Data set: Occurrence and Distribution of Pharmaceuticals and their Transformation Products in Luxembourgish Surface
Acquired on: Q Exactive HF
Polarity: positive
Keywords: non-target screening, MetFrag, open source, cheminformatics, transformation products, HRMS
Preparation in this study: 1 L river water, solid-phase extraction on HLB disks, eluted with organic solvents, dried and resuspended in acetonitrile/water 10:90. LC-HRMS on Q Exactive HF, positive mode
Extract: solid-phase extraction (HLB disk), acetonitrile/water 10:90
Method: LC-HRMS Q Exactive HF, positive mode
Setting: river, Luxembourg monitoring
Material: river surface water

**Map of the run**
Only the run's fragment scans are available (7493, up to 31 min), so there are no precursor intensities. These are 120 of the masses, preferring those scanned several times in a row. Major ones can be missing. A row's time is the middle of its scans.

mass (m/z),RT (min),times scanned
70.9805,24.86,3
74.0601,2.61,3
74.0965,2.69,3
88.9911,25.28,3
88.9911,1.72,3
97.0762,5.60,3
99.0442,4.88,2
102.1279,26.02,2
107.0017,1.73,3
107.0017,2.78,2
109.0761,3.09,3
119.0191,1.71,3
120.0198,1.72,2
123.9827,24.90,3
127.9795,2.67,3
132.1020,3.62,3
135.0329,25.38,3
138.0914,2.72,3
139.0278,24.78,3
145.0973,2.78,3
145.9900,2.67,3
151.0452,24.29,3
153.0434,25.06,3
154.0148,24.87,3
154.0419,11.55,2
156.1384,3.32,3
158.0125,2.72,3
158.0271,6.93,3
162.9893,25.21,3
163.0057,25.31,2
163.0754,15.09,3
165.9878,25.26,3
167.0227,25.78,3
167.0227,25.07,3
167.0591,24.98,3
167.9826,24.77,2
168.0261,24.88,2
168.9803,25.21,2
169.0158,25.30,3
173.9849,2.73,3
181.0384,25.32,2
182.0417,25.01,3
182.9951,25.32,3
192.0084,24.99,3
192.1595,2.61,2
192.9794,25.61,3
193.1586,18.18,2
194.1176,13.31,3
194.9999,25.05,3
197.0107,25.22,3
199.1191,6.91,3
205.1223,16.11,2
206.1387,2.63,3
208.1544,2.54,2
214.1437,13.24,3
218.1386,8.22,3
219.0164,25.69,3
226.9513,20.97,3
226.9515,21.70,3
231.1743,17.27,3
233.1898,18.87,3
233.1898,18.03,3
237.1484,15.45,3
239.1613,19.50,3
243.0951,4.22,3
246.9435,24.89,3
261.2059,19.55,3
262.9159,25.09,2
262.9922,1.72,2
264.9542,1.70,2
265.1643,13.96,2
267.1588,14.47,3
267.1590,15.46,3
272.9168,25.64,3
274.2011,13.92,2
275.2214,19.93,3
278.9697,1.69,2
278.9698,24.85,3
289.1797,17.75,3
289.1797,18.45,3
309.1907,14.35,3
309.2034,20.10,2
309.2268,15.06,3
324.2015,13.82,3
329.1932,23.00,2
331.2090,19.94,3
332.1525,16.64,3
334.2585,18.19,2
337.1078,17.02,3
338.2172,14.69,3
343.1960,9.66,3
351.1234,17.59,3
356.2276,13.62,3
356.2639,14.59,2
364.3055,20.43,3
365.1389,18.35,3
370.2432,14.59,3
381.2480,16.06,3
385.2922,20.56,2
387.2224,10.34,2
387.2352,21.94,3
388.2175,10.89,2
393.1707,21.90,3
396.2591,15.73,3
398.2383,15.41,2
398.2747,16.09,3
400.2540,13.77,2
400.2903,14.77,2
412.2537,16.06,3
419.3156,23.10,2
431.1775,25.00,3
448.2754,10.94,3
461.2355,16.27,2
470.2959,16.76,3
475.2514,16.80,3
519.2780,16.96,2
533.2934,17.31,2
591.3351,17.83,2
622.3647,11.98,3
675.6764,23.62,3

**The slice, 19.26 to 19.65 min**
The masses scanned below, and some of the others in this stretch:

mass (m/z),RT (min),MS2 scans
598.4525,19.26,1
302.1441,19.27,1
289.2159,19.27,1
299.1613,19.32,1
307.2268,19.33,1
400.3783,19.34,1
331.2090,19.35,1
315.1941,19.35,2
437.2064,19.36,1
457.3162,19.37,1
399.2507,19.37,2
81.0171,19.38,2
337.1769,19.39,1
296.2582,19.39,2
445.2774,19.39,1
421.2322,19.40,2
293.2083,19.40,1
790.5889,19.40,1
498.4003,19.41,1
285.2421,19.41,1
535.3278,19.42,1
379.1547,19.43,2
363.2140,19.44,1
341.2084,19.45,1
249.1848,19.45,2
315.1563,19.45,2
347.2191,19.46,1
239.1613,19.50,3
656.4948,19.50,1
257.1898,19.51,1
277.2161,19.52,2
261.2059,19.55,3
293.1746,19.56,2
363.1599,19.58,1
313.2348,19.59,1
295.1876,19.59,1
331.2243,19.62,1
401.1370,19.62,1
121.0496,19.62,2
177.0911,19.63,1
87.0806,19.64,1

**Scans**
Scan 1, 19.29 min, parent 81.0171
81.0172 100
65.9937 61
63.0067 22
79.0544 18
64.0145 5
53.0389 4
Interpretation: Neutral losses: H2O to 63.0067.

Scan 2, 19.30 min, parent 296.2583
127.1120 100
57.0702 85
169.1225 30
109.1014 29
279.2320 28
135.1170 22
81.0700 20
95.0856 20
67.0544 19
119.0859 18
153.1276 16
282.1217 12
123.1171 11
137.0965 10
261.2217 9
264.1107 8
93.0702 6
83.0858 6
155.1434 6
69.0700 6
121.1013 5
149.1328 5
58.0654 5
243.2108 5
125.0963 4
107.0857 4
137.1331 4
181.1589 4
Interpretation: Ion formula C18H34NO2+; adduct and structure open. Confidence 0.99.
Peak assignments:
- 279.2320 C18H31O2+ (loss of NH3)
- 261.2217 C18H29O+ (loss of H2O + NH3)
- 243.2108 C18H27+ (loss of 2 H2O + NH3)
- 181.1589 C12H21O+ (loss of C6H13NO)
- 169.1225 C10H17O2+ (loss of C8H17N)
- 155.1434 C10H19O+ (loss of C8H15NO)
- 153.1276 C10H17O+ (loss of C8H17NO)
- 149.1328 C11H17+ (loss of C7H17NO2)
- 137.1331 C10H17+ (loss of C8H17NO2)
- 137.0965 C9H13O+ (loss of C9H21NO)
- 135.1170 C10H15+ (loss of C8H19NO2)
- 127.1120 C8H15O+ (loss of C10H19NO)
- 125.0963 C8H13O+ (loss of C10H21NO)
- 123.1171 C9H15+ (loss of C9H19NO2)
- 121.1013 C9H13+ (loss of C9H21NO2)
- 119.0859 C9H11+
- 109.1014 C8H13+ (loss of C10H21NO2)
- 107.0857 C8H11+ (loss of C10H23NO2)
- 95.0856 C7H11+
- 93.0702 C7H9+
- 83.0858 C6H11+
- 81.0700 C6H9+
- 69.0700 C5H9+
- 67.0544 C5H7+
- 58.0654 C3H8N+
- 57.0702 C4H9+

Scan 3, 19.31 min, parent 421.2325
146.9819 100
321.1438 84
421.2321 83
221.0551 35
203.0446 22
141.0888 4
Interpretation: Ion formula C18H39NaO7P+; adduct and structure open. Confidence 1.00.
Peak assignments:
- 421.2321 C18H39NaO7P+ precursor
- 321.1438 C12H27NaO6P+ (loss of C6H12O)
- 221.0551 C6H15NaO5P+
- 203.0446 C6H13NaO4P+
- 146.9819 C2H5NaO4P+
- 141.0888 C6H14NaO2+

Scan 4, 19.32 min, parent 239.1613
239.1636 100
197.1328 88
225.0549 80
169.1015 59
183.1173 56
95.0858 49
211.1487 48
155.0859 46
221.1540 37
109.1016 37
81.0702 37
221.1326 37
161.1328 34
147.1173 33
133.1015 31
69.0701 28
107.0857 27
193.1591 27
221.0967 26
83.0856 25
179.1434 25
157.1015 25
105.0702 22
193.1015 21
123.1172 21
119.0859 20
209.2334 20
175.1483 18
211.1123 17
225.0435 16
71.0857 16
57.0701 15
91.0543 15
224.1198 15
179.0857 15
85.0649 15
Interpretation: Small ions: 85.0649 C5H9O+, 83.0856 C6H11+, 71.0857 C5H11+, 69.0701 C5H9+, 57.0701 C4H9+.

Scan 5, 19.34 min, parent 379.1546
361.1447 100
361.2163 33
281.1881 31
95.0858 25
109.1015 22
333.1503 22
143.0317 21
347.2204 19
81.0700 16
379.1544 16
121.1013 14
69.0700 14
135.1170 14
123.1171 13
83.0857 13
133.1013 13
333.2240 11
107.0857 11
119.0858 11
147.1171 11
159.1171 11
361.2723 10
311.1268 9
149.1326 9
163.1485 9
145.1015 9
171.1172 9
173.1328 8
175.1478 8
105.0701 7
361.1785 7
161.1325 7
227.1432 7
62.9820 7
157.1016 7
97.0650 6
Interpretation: Neutral losses: H2O to 361.1447, CH2O2 to 333.1503. Small ions: 173.1328 C13H17+, 171.1172 C13H15+, 163.1485 C12H19+, 161.1325 C12H17+, 159.1171 C12H15+, 157.1016 C12H13+, 149.1326 C11H17+, 147.1171 C11H15+, 145.1015 C11H13+, 135.1170 C10H15+, 133.1013 C10H13+, 123.1171 C9H15+, 121.1013 C9H13+, 119.0858 C9H11+, 109.1015 C8H13+, 107.0857 C8H11+, 105.0701 C8H9+, 97.0650 C6H9O+, 95.0858 C7H11+, 83.0857 C6H11+, 81.0700 C6H9+, 69.0700 C5H9+.

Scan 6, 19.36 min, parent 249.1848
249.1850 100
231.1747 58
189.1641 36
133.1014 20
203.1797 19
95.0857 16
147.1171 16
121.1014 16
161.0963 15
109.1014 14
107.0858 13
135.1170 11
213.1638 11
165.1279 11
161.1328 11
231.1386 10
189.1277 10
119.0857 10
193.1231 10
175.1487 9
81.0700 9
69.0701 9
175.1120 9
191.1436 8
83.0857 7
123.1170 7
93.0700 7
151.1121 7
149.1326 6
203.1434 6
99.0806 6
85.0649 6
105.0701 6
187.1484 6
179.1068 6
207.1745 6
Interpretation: Ion formula C16H25O2+; adduct and structure open. Confidence 1.00.
Peak assignments:
- 249.1850 C16H25O2+ precursor
- 231.1747 C16H23O+ (loss of H2O)
- 213.1638 C16H21+ (loss of 2 H2O)
- 207.1745 C14H23O+ (loss of C2H2O)
- 203.1797 C15H23+ (loss of CH2O2)
- 203.1434 C14H19O+ (loss of C2H6O)
- 193.1231 C12H17O2+ (loss of C4H8)
- 191.1436 C13H19O+ (loss of C3H6O)
- 189.1641 C14H21+ (loss of C2H4O2)
- 189.1277 C13H17O+ (loss of C3H8O)
- 187.1484 C14H19+ (loss of C2H6O2)
- 179.1068 C11H15O2+ (loss of C5H10)
- 175.1487 C13H19+ (loss of C3H6O2)
- 175.1120 C12H15O+ (loss of C4H10O)
- 165.1279 C11H17O+ (loss of C5H8O)
- 161.1328 C12H17+ (loss of C4H8O2)
- 161.0963 C11H13O+ (loss of C5H12O)
- 151.1121 C10H15O+ (loss of C6H10O)
- 149.1326 C11H17+ (loss of C5H8O2)
- 147.1171 C11H15+ (loss of C5H10O2)
- 135.1170 C10H15+ (loss of C6H10O2)
- 133.1014 C10H13+ (loss of C6H12O2)
- 123.1170 C9H15+ (loss of C7H10O2)
- 121.1014 C9H13+ (loss of C7H12O2)
- 119.0857 C9H11+ (loss of C7H14O2)
- 109.1014 C8H13+ (loss of C8H12O2)
- 107.0858 C8H11+ (loss of C8H14O2)
- 105.0701 C8H9+ (loss of C8H16O2)
- 99.0806 C6H11O+ (loss of C10H14O)
- 95.0857 C7H11+ (loss of C9H14O2)
- 93.0700 C7H9+ (loss of C9H16O2)
- 85.0649 C5H9O+ (loss of C11H16O)
- 83.0857 C6H11+ (loss of C10H14O2)
- 81.0700 C6H9+ (loss of C10H16O2)
- 69.0701 C5H9+ (loss of C11H16O2)

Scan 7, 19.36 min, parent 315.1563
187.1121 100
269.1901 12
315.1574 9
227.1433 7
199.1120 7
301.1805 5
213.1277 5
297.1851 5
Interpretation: Ion C17H24NaO4+, likely [M+Na]+ of C17H24O4; structure open. A better scan would help confirm this. Confidence 0.89.
Peak assignments:
- 315.1574 C17H24NaO4+ precursor
- 227.1433 C16H19O+
- 213.1277 C15H17O+
- 199.1120 C14H15O+
- 187.1121 C13H15O+ (loss of C4H9NaO3)

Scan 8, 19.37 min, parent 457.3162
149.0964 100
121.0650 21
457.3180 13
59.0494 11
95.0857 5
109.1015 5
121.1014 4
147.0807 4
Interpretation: Formula candidates: C25H45O7+, score 0.80. The first would be C25H44O7 as [M+H]+. Assuming C25H45O7+: assigned ions: 149.0964 C10H13O+, 147.0807 C10H11O+, 121.1014 C9H13+, 121.0650 C8H9O+, 109.1015 C8H13+, 95.0857 C7H11+, 59.0494 C3H7O+.

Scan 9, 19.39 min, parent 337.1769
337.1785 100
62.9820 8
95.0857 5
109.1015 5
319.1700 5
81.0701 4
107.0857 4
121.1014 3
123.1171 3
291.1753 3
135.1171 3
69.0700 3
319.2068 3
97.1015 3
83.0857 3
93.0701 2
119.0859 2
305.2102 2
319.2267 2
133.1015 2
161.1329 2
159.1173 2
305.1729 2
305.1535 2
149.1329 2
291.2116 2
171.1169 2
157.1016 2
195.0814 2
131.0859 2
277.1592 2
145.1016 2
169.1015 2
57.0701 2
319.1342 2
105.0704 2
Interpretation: Tentative composition C20H26NaO3+. A better scan would help confirm this. Confidence 0.85.
Peak assignments:
- 337.1785 C20H26NaO3+ precursor
- 277.1592 C20H21O+
- 195.0814 C14H11O+
- 171.1169 C13H15+ (loss of C7H11NaO3)
- 169.1015 C13H13+ (loss of C7H13NaO3)
- 161.1329 C12H17+ (loss of C8H9NaO3)
- 159.1173 C12H15+ (loss of C8H11NaO3)
- 157.1016 C12H13+ (loss of C8H13NaO3)
- 149.1329 C11H17+ (loss of C9H9NaO3)
- 145.1016 C11H13+ (loss of C9H13NaO3)
- 135.1171 C10H15+
- 133.1015 C10H13+
- 131.0859 C10H11+
- 123.1171 C9H15+
- 121.1014 C9H13+
- 119.0859 C9H11+
- 109.1015 C8H13+
- 107.0857 C8H11+
- 105.0704 C8H9+
- 97.1015 C7H13+
- 95.0857 C7H11+
- 93.0701 C7H9+
- 83.0857 C6H11+
- 81.0701 C6H9+
- 69.0700 C5H9+
- 57.0701 C4H9+

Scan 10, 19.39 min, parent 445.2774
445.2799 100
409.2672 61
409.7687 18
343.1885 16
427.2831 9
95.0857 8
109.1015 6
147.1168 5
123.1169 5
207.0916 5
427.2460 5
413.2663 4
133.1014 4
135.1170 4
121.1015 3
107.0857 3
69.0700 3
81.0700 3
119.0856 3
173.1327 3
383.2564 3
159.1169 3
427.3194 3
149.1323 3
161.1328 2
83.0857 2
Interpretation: Small ions: 147.1168 C11H15+, 135.1170 C10H15+, 133.1014 C10H13+, 123.1169 C9H15+, 121.1015 C9H13+, 109.1015 C8H13+, 107.0857 C8H11+, 95.0857 C7H11+, 69.0700 C5H9+.

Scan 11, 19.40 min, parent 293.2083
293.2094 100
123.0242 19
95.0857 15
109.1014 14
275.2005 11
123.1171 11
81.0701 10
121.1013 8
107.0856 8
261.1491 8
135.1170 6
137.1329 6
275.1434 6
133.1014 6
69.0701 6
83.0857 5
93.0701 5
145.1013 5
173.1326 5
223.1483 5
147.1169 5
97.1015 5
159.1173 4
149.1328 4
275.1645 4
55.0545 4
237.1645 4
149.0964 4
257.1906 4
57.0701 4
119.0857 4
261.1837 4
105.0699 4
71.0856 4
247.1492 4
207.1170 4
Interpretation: Tentative composition C16H30NaO3+. Another ion of the same compound would help confirm this. Confidence 0.83.
Peak assignments:
- 293.2094 C16H30NaO3+ precursor
- 261.1837 C15H26NaO2+ (loss of CH4O)
- 173.1326 C13H17+
- 159.1173 C12H15+
- 149.1328 C11H17+
- 149.0964 C10H13O+
- 147.1169 C11H15+
- 145.1013 C11H13+
- 137.1329 C10H17+ (loss of C6H13NaO3)
- 135.1170 C10H15+
- 133.1014 C10H13+
- 123.1171 C9H15+ (loss of C7H15NaO3)
- 121.1013 C9H13+
- 119.0857 C9H11+
- 109.1014 C8H13+ (loss of C8H17NaO3)
- 107.0856 C8H11+
- 105.0699 C8H9+
- 97.1015 C7H13+ (loss of C9H17NaO3)
- 95.0857 C7H11+ (loss of C9H19NaO3)
- 93.0701 C7H9+
- 83.0857 C6H11+
- 81.0701 C6H9+
- 71.0856 C5H11+
- 69.0701 C5H9+
- 57.0701 C4H9+
- 55.0545 C4H7+

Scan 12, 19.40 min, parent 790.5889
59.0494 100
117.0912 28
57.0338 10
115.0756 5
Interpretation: Likely CC(O)COC(C)COC(C)COC(C)COC(C)COC(C)COC(C)COC(C)COC(C)COC(C)COC(C)COC(C)COC(C)CO (C39H80O14, [M+NH4]+). Confidence 0.77. Class: Organooxygen compounds.
Peak assignments:
- 117.0912 C6H13O2+
- 115.0756 C6H11O2+
- 59.0494 C3H7O+
- 57.0338 C3H5O+
Possible structures for C39H80O14 [M+NH4]+ (probability):
- CC(O)COC(C)COC(C)COC(C)COC(C)COC(C)COC(C)COC(C)COC(C)COC(C)COC(C)COC(C)COC(C)CO (77%)
- none of these (23%)

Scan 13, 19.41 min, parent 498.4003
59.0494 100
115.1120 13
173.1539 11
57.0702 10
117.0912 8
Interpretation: Ion C25H56NO8+, likely [M+NH4]+ of C25H52O8; structure open. Confidence 0.96. Class: Organooxygen compounds.
Peak assignments:
- 173.1539 C10H21O2+
- 117.0912 C6H13O2+
- 115.1120 C7H15O+
- 59.0494 C3H7O+
- 57.0702 C4H9+
Possible structures for C25H52O8 [M+NH4]+ (probability):
- CCCCOCC(C)OCC(C)OCC(C)OCC(C)OCC(C)OCC(C)OCC(C)O (25%)
- CCCCOC(C)COC(C)COC(C)COC(C)COC(C)COC(C)COC(C)CO (7%)
- none of these (68%)

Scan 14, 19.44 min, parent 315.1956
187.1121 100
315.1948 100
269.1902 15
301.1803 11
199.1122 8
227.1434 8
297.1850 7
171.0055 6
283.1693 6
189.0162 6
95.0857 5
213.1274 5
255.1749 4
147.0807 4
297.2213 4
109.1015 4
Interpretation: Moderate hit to 1,4a-dimethyl-9-oxo-7-propan-2-yl-3,4,10,10a-tetrahydro-2H-phenanthrene-1-carboxylic acid, CC(C)c1ccc2c(c1)C(=O)CC1C(C)(C(=O)O)CCCC21C; C20H26O3 as [M+H]+. The formula is firmer than the structure. Compound class: Lipids and lipid-like molecules / Prenol lipids.
Peak assignments:
- 315.1948 C20H27O3+ precursor
- 269.1902 C19H25O+ (loss of CH2O2)
- 227.1434 C16H19O+ (loss of C4H8O2)
- 213.1274 C15H17O+ (loss of C5H10O2)
- 199.1122 C14H15O+ (loss of C6H12O2)
- 187.1121 C13H15O+ (loss of C7H12O2)
- 147.0807 C10H11O+ (loss of C10H16O2)

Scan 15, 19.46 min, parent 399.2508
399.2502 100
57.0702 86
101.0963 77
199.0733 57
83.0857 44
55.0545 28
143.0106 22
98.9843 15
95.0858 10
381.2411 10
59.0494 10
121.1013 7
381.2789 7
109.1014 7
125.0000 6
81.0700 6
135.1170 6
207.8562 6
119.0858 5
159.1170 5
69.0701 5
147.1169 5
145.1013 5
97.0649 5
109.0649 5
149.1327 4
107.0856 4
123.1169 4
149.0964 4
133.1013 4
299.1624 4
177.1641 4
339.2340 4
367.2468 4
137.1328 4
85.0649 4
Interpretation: Formula C18H39O7P, ion [M+H]+. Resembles Tri(butoxyethyl)phosphate (CCCCOCCOP(=O)(OCCOCCCC)OCCOCCCC) but not peak for peak; possibly an isomer.
Peak assignments:
- 399.2502 C18H40O7P+ precursor
- 299.1624 C12H28O6P+ (loss of C6H12O)
- 199.0733 C6H16O5P+
- 143.0106 C2H8O5P+
- 125.0000 C2H6O4P+
- 101.0963 C6H13O+
- 98.9843 H4O4P+
- 83.0857 C6H11+
- 59.0494 C3H7O+
- 57.0702 C4H9+
- 55.0545 C4H7+

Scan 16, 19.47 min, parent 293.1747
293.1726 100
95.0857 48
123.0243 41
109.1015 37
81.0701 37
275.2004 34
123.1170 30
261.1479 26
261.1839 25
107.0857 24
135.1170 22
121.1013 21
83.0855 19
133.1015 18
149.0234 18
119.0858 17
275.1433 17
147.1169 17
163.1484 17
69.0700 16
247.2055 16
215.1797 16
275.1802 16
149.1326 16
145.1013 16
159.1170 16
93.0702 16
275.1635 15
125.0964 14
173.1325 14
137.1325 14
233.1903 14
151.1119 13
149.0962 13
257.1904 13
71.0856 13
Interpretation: Ion formula C17H25O4+; adduct and structure open. Confidence 0.97.
Peak assignments:
- 293.1726 C17H25O4+ precursor
- 275.1635 C17H23O3+ (loss of H2O)
- 261.1479 C16H21O3+ (loss of CH4O)
- 215.1797 C16H23+ (loss of CH2O4)
- 173.1325 C13H17+ (loss of C4H8O4)
- 163.1484 C12H19+ (loss of C5H6O4)
- 159.1170 C12H15+ (loss of C5H10O4)
- 151.1119 C10H15O+ (loss of C7H10O3)
- 149.1326 C11H17+ (loss of C6H8O4)
- 149.0962 C10H13O+ (loss of C7H12O3)
- 149.0234 C8H5O3+ (loss of C9H20O)
- 147.1169 C11H15+ (loss of C6H10O4)
- 145.1013 C11H13+ (loss of C6H12O4)
- 137.1325 C10H17+ (loss of C7H8O4)
- 135.1170 C10H15+ (loss of C7H10O4)
- 133.1015 C10H13+ (loss of C7H12O4)
- 125.0964 C8H13O+ (loss of C9H12O3)
- 123.1170 C9H15+ (loss of C8H10O4)
- 121.1013 C9H13+ (loss of C8H12O4)
- 119.0858 C9H11+ (loss of C8H14O4)
- 109.1015 C8H13+ (loss of C9H12O4)
- 107.0857 C8H11+ (loss of C9H14O4)
- 95.0857 C7H11+ (loss of C10H14O4)
- 93.0702 C7H9+
- 83.0855 C6H11+
- 81.0701 C6H9+
- 71.0856 C5H11+
- 69.0700 C5H9+

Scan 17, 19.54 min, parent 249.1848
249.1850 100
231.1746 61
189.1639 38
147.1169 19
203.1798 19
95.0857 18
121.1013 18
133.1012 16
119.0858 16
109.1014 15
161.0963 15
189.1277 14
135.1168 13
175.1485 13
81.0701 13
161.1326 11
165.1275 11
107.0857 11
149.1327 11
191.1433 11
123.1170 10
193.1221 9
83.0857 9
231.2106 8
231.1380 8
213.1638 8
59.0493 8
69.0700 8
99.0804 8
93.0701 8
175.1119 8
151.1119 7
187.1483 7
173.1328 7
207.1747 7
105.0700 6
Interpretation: Ion C16H25O2+, likely [M+H]+ of C16H24O2; structure open. Confidence 0.77.
Peak assignments:
- 249.1850 C16H25O2+ precursor
- 231.1746 C16H23O+ (loss of H2O)
- 213.1638 C16H21+ (loss of 2 H2O)
- 207.1747 C14H23O+ (loss of C2H2O)
- 203.1798 C15H23+ (loss of CH2O2)
- 193.1221 C12H17O2+ (loss of C4H8)
- 191.1433 C13H19O+ (loss of C3H6O)
- 189.1639 C14H21+ (loss of C2H4O2)
- 189.1277 C13H17O+ (loss of C3H8O)
- 187.1483 C14H19+ (loss of C2H6O2)
- 175.1485 C13H19+ (loss of C3H6O2)
- 175.1119 C12H15O+ (loss of C4H10O)
- 173.1328 C13H17+ (loss of C3H8O2)
- 165.1275 C11H17O+ (loss of C5H8O)
- 161.1326 C12H17+ (loss of C4H8O2)
- 161.0963 C11H13O+ (loss of C5H12O)
- 151.1119 C10H15O+ (loss of C6H10O)
- 149.1327 C11H17+ (loss of C5H8O2)
- 147.1169 C11H15+ (loss of C5H10O2)
- 135.1168 C10H15+ (loss of C6H10O2)
- 133.1012 C10H13+ (loss of C6H12O2)
- 123.1170 C9H15+ (loss of C7H10O2)
- 121.1013 C9H13+ (loss of C7H12O2)
- 119.0858 C9H11+ (loss of C7H14O2)
- 109.1014 C8H13+ (loss of C8H12O2)
- 107.0857 C8H11+ (loss of C8H14O2)
- 105.0700 C8H9+ (loss of C8H16O2)
- 99.0804 C6H11O+ (loss of C10H14O)
- 95.0857 C7H11+ (loss of C9H14O2)
- 93.0701 C7H9+ (loss of C9H16O2)
- 83.0857 C6H11+ (loss of C10H14O2)
- 81.0701 C6H9+ (loss of C10H16O2)
- 69.0700 C5H9+ (loss of C11H16O2)
- 59.0493 C3H7O+ (loss of C13H18O)

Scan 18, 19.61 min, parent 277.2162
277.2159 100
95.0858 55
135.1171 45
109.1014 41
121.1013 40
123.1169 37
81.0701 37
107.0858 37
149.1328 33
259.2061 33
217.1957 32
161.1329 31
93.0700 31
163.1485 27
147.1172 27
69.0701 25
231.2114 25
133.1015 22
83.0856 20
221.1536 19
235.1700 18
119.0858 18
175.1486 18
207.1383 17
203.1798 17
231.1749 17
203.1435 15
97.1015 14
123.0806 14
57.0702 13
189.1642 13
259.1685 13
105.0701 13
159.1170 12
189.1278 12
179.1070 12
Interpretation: Ion formula C18H29O2+; adduct and structure open. Confidence 1.00. Class: Fatty Acyls.
Peak assignments:
- 277.2159 C18H29O2+ precursor
- 259.2061 C18H27O+ (loss of H2O)
- 235.1700 C15H23O2+ (loss of C3H6)
- 231.2114 C17H27+ (loss of CH2O2)
- 231.1749 C16H23O+ (loss of C2H6O)
- 221.1536 C14H21O2+ (loss of C4H8)
- 217.1957 C16H25+ (loss of C2H4O2)
- 207.1383 C13H19O2+ (loss of C5H10)
- 203.1798 C15H23+ (loss of C3H6O2)
- 203.1435 C14H19O+ (loss of C4H10O)
- 189.1642 C14H21+ (loss of C4H8O2)
- 189.1278 C13H17O+ (loss of C5H12O)
- 179.1070 C11H15O2+ (loss of C7H14)
- 175.1486 C13H19+ (loss of C5H10O2)
- 163.1485 C12H19+ (loss of C6H10O2)
- 161.1329 C12H17+ (loss of C6H12O2)
- 159.1170 C12H15+ (loss of C6H14O2)
- 149.1328 C11H17+ (loss of C7H12O2)
- 147.1172 C11H15+ (loss of C7H14O2)
- 135.1171 C10H15+ (loss of C8H14O2)
- 133.1015 C10H13+ (loss of C8H16O2)
- 123.1169 C9H15+ (loss of C9H14O2)
- 123.0806 C8H11O+ (loss of C10H18O)
- 121.1013 C9H13+ (loss of C9H16O2)
- 119.0858 C9H11+ (loss of C9H18O2)
- 109.1014 C8H13+ (loss of C10H16O2)
- 107.0858 C8H11+ (loss of C10H18O2)
- 105.0701 C8H9+ (loss of C10H20O2)
- 97.1015 C7H13+ (loss of C11H16O2)
- 95.0858 C7H11+ (loss of C11H18O2)
- 93.0700 C7H9+ (loss of C11H20O2)
- 83.0856 C6H11+ (loss of C12H18O2)
- 81.0701 C6H9+ (loss of C12H20O2)
- 69.0701 C5H9+
- 57.0702 C4H9+

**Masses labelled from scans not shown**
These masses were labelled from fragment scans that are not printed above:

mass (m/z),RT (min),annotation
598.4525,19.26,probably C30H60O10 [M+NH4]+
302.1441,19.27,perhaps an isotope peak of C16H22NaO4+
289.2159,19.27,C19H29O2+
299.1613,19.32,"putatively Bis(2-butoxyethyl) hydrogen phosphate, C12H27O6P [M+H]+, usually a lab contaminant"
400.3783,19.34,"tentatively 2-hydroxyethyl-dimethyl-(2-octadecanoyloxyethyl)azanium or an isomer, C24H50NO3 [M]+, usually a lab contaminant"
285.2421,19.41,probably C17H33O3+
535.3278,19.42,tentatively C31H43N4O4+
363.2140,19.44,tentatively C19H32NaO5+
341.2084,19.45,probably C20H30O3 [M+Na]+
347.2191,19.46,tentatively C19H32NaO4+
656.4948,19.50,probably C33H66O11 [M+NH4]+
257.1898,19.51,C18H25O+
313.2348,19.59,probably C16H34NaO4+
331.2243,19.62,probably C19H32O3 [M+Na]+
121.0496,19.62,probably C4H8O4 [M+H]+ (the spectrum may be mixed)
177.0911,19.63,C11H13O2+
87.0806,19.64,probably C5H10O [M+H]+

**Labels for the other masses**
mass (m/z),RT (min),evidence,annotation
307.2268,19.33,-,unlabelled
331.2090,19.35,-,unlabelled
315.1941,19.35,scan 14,"tentatively 1,4a-dimethyl-9-oxo-7-propan-2-yl-3,4,10,10a-tetrahydro-2H-phenanthrene-1-carboxylic acid or an isomer, C20H26O3 [M+H]+"
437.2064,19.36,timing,"probably [M+K]+ of the molecule that gives 399.2507 (tentatively Tri(butoxyethyl)phosphate or an isomer), usually a lab contaminant"
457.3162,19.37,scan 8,unlabelled
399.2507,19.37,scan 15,"tentatively Tri(butoxyethyl)phosphate or an isomer, C18H39O7P [M+H]+, usually a lab contaminant"
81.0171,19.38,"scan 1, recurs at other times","unlabelled (perhaps background, or a peak's tail)"
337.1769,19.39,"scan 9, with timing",probably [M+Na]+ of the molecule that gives 315.1941 (C20H26O3)
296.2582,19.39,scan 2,C18H34NO2+
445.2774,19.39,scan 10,unlabelled
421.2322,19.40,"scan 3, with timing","probably [M+Na]+ of the molecule that gives 399.2507 (tentatively Tri(butoxyethyl)phosphate or an isomer), usually a lab contaminant"
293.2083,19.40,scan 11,tentatively C16H30NaO3+
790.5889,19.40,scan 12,"likely CC(O)COC(C)COC(C)COC(C)COC(C)COC(C)COC(C)COC(C)COC(C)COC(C)COC(C)COC(C)COC(C)CO, C39H80O14 [M+NH4]+, usually a lab contaminant"
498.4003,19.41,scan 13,probably C25H52O8 [M+NH4]+
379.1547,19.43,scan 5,unlabelled
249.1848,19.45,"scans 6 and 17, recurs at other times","probably C16H24O2 [M+H]+ (perhaps background, or a peak's tail)"
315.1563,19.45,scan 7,probably C17H24O4 [M+Na]+
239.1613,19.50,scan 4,unlabelled
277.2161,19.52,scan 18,C18H29O2+
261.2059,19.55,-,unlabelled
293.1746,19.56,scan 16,C17H25O4+
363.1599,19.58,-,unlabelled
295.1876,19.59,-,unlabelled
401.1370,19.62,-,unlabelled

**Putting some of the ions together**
- At 19.35 min, 2 masses probably come from one molecule, tentatively 1,4a-dimethyl-9-oxo-7-propan-2-yl-3,4,10,10a-tetrahydro-2H-phenanthrene-1-carboxylic acid or an isomer (C20H26O3): 315.1941 [M+H]+ and 337.1769 [M+Na]+.
- At 19.37 min, 3 masses probably come from one molecule, tentatively Tri(butoxyethyl)phosphate or an isomer (C18H39O7P), usually a lab contaminant: 399.2507 [M+H]+, 421.2322 [M+Na]+ and 437.2064 [M+K]+.